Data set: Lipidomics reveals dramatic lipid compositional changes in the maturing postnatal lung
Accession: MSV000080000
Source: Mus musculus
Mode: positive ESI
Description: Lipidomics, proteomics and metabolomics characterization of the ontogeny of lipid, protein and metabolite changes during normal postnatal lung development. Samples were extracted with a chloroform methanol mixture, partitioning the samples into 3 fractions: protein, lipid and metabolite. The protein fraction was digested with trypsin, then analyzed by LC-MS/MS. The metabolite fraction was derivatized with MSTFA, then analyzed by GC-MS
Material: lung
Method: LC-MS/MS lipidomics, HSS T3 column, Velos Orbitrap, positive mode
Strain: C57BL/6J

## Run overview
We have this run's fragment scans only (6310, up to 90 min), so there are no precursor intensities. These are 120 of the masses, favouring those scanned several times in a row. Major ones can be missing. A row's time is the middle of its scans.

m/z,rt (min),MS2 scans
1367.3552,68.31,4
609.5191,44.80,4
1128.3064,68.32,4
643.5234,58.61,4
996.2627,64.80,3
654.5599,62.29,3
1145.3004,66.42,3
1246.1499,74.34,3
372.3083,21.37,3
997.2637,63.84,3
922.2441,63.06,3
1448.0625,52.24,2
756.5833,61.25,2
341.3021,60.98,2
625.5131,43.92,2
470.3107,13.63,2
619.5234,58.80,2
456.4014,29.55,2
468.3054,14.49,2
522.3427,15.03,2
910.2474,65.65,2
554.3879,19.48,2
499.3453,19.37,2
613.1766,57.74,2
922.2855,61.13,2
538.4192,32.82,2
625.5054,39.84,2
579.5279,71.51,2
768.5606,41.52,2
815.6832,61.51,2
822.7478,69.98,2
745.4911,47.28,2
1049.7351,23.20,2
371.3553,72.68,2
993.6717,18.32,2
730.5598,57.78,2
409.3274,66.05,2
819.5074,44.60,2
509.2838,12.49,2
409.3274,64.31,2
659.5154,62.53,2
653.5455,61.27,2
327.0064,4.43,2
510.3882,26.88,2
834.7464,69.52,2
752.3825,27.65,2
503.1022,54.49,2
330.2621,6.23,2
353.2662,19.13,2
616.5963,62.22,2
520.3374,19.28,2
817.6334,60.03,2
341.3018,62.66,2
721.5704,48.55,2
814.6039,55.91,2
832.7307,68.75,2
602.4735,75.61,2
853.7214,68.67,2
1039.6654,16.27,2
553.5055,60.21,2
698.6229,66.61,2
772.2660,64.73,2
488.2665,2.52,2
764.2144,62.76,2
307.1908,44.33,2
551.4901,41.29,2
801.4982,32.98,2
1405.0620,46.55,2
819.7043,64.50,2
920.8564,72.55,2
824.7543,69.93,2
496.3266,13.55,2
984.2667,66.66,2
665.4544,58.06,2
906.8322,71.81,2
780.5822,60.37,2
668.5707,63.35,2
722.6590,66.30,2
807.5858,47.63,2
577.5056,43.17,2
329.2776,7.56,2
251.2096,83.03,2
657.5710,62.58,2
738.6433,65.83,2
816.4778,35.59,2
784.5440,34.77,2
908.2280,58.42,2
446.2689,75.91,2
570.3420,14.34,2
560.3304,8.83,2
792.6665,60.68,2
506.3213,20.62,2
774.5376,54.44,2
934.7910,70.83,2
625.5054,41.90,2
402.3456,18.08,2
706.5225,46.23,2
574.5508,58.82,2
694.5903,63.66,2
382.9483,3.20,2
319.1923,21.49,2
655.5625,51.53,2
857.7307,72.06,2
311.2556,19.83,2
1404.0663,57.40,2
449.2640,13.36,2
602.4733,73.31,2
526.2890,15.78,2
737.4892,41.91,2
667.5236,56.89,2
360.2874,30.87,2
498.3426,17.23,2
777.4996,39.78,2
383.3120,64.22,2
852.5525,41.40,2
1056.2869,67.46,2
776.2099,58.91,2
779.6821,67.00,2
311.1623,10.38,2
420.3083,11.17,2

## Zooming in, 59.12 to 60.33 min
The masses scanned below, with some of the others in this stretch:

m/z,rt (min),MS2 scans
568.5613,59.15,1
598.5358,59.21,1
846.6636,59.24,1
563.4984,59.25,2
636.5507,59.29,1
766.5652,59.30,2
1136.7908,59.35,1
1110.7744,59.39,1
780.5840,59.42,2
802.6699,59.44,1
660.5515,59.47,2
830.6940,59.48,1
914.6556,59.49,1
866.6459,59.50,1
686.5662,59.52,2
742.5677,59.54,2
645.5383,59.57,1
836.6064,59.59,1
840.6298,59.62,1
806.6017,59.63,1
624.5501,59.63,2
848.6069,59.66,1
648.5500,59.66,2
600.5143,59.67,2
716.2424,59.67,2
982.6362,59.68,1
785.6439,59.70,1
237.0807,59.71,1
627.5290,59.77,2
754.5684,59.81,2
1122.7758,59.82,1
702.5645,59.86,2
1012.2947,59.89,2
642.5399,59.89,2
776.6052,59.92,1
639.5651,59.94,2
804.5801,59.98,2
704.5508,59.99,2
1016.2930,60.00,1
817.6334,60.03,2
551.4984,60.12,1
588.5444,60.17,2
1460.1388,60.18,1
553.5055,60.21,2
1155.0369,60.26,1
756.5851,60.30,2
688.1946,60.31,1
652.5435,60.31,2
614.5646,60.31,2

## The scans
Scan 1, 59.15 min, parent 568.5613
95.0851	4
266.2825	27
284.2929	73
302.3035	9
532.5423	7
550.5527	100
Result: Assigned ions: 550.5527 C36H72NO2+, 284.2929 C18H38NO+. Lipid Cer 36:0;O2 (C36H73NO3, [M+H]+), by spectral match. Only the total of carbons and double bonds is known. Compound class: ceramide.

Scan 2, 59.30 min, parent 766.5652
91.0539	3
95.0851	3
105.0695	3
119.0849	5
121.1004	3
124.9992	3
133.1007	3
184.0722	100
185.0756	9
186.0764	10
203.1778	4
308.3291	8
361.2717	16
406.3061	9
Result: Assigned ions: 406.3061 C21H45NO4P+, 361.2717 C23H37O3+, 184.0722 C5H15NO4P+. Lipid: PC O-36:5 (C44H80NO7P, [M+H]+).

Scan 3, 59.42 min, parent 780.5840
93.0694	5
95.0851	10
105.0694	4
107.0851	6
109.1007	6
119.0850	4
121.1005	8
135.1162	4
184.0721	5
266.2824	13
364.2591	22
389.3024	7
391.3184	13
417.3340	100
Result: The ion is C45H83NO7P+. (p = 0.98) Likely class: Glycerophospholipids.

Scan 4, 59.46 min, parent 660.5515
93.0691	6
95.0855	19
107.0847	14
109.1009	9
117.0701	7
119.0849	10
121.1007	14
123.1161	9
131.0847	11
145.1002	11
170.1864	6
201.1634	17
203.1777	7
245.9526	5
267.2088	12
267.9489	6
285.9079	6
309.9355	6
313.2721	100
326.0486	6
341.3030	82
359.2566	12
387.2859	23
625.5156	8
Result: Fragments: 387.2859 C25H39O3+, 341.3030 C21H41O3+, 313.2721 C19H37O3+, 201.1634 C15H21+, 107.0847 C8H11+, 95.0855 C7H11+. diacylglycerol; DG 38:5; C41H70O5; [M+NH4]+.

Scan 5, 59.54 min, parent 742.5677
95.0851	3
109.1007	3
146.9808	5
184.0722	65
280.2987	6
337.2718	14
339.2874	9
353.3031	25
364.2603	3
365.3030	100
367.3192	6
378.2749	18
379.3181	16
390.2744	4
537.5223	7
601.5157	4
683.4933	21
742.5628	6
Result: Best ion formula, uncertain: C42H81NO7P+. (p = 0.86)

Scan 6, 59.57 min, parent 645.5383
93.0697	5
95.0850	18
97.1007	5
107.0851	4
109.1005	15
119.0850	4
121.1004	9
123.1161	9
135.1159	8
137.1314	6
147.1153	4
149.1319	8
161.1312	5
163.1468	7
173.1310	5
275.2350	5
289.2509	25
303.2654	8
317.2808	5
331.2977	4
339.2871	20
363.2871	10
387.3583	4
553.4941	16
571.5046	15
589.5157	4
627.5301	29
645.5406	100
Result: Likely formula C41H72O5 ([M+H]+, ion C41H73O5+). (p = 0.94) Likely class: Glycerolipids.

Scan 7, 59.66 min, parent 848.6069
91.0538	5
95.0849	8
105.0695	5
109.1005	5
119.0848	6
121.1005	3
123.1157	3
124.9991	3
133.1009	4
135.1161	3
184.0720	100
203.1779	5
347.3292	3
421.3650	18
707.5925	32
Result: Assigned ions: 421.3650 C27H49O3+, 184.0720 C5H15NO4P+, 95.0849 C7H11+. Level 4: C49H87NO8P+.

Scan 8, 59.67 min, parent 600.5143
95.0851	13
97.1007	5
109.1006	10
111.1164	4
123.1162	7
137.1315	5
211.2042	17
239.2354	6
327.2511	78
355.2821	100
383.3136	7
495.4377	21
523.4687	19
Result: Likely formula C35H66O6 ([M+NH4]+, ion C35H70NO6+). (p = 0.97) Likely class: Glycerolipids.

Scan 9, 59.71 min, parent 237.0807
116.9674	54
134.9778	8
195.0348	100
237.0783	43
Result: Reads as inorganic or metal-containing ion. (p = 0.93)

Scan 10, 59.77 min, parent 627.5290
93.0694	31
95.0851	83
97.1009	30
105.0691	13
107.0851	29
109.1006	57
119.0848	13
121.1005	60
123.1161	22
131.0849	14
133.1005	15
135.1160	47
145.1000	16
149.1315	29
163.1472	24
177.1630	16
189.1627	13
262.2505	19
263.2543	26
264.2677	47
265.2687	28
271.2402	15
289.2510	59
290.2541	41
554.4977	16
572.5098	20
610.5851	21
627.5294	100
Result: Peaks explained: 121.1005 C9H13+, 95.0851 C7H11+. Likely formula C41H72O5 ([M+H-H2O]+, ion C41H71O4+). (p = 0.93) Likely class: Glycerolipids.

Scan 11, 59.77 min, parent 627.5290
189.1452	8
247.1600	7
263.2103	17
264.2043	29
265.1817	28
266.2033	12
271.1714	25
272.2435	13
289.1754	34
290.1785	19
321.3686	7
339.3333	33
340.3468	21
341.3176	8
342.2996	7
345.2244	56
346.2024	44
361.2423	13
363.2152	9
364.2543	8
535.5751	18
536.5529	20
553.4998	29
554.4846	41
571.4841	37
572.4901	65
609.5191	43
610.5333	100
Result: Precursor loses H2O to 609.5191. Best ion formula, uncertain: C41H71O4+.

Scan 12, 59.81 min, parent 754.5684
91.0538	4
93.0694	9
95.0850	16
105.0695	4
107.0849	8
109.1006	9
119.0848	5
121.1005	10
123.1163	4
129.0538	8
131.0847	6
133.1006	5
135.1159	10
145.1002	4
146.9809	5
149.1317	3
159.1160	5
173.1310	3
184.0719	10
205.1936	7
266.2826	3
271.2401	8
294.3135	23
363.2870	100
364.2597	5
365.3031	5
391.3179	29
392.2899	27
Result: The ion is C43H81NO7P+. (p = 1.00) Likely class: Glycerophospholipids.

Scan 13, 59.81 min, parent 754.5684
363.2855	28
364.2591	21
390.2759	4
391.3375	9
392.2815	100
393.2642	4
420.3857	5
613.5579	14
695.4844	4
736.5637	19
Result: The ion is C43H81NO7P+. (p = 1.00) Likely class: Glycerophospholipids.

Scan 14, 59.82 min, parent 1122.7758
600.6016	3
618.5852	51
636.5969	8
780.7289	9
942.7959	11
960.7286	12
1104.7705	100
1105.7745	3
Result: Precursor loses H2O to 1104.7705, C6H10O5 to 960.7286. No confident formula. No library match.

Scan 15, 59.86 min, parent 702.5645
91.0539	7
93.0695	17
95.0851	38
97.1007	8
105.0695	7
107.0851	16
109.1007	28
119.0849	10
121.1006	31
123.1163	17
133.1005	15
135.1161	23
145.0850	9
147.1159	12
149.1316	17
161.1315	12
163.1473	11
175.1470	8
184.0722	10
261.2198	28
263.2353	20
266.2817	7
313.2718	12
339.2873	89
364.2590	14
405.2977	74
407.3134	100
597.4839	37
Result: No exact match. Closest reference: DG 36:5 ([M+NH4]+ 632.5249), shifted by +70.0419 (+C4H6O). That gives C43H72O6 ([M+NH4]+). The formula is firmer than the structure.

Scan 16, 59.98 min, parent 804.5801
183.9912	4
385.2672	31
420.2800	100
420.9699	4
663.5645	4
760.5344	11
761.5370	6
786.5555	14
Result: The ion is C47H83NO7P+. (p = 0.98) Likely class: Glycerophospholipids. A better scan would help confirm this.

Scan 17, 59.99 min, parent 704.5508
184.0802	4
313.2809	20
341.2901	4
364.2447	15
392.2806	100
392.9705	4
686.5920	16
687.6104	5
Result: The ion is C39H79NO7P+. A better scan would help confirm this.

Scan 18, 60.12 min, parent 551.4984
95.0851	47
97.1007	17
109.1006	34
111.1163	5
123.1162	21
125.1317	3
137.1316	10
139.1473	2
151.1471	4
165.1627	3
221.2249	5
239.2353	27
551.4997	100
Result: The ion is C35H67O4+. (p = 1.00) Likely class: Glycerolipids.

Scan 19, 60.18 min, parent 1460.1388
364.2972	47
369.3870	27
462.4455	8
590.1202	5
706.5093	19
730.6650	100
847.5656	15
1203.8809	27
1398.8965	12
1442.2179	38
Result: Best ion formula, uncertain: C82H161N2O14P2+. Another ion of the same compound would help confirm this. Some main peaks are unassigned, so the spectrum may be mixed.

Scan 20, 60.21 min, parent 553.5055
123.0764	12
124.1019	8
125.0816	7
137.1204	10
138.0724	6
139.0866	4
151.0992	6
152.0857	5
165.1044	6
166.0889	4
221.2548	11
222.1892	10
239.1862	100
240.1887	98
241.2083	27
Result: Best ion formula, uncertain: C35H67O4+. What was isolated is the M+2 isotope of that ion.

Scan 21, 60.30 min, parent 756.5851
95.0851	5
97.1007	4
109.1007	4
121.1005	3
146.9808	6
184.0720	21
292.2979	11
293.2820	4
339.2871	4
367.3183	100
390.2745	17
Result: Fragment formulas: 390.2745 C20H41NO4P+, 367.3183 C23H43O3+, 184.0720 C5H15NO4P+. The ion is C43H83NO7P+. (p = 0.99) Likely class: Glycerophospholipids.

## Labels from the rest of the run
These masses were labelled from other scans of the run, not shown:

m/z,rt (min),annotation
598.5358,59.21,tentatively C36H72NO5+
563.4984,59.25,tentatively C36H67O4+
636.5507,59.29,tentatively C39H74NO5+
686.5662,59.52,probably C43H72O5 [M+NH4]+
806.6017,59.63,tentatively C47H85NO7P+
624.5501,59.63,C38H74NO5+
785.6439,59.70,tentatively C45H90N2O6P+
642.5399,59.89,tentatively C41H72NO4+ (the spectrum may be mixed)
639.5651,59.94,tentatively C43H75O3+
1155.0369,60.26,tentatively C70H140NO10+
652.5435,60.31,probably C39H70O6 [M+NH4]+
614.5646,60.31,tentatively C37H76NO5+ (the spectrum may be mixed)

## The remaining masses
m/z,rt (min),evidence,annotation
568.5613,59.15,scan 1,"putatively Cer 36:0;O2, C36H73NO3 [M+H]+"
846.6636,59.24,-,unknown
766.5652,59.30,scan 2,"PC O-36:5, C44H80NO7P [M+H]+"
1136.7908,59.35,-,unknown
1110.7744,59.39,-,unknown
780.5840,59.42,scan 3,C45H83NO7P+
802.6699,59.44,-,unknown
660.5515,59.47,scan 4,"DG 38:5, C41H70O5 [M+NH4]+"
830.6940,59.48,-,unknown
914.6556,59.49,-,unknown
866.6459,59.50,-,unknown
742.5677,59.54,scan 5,tentatively C42H81NO7P+
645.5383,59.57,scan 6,probably C41H72O5 [M+H]+
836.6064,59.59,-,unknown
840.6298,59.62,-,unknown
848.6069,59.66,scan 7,C49H87NO8P+
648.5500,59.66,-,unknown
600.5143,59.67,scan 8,probably C35H66O6 [M+NH4]+
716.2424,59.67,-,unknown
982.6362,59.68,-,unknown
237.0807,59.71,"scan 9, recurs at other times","probably an inorganic or metal-containing ion (perhaps background, or a peak's tail)"
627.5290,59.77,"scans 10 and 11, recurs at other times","probably C41H72O5 [M+H-H2O]+ (perhaps background, or a peak's tail)"
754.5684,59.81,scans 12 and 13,C43H81NO7P+
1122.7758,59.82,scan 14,unknown
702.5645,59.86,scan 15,probably C43H72O6 [M+NH4]+
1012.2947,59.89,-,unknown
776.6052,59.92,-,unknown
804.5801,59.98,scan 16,probably C47H83NO7P+
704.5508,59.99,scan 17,probably C39H79NO7P+
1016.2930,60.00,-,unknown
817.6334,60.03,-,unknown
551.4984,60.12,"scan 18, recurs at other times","C35H67O4+ (perhaps background, or a peak's tail)"
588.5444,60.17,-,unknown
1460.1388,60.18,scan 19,tentatively C82H161N2O14P2+ (the spectrum may be mixed)
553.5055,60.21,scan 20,perhaps an isotope peak of C35H67O4+
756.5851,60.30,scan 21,C43H83NO7P+
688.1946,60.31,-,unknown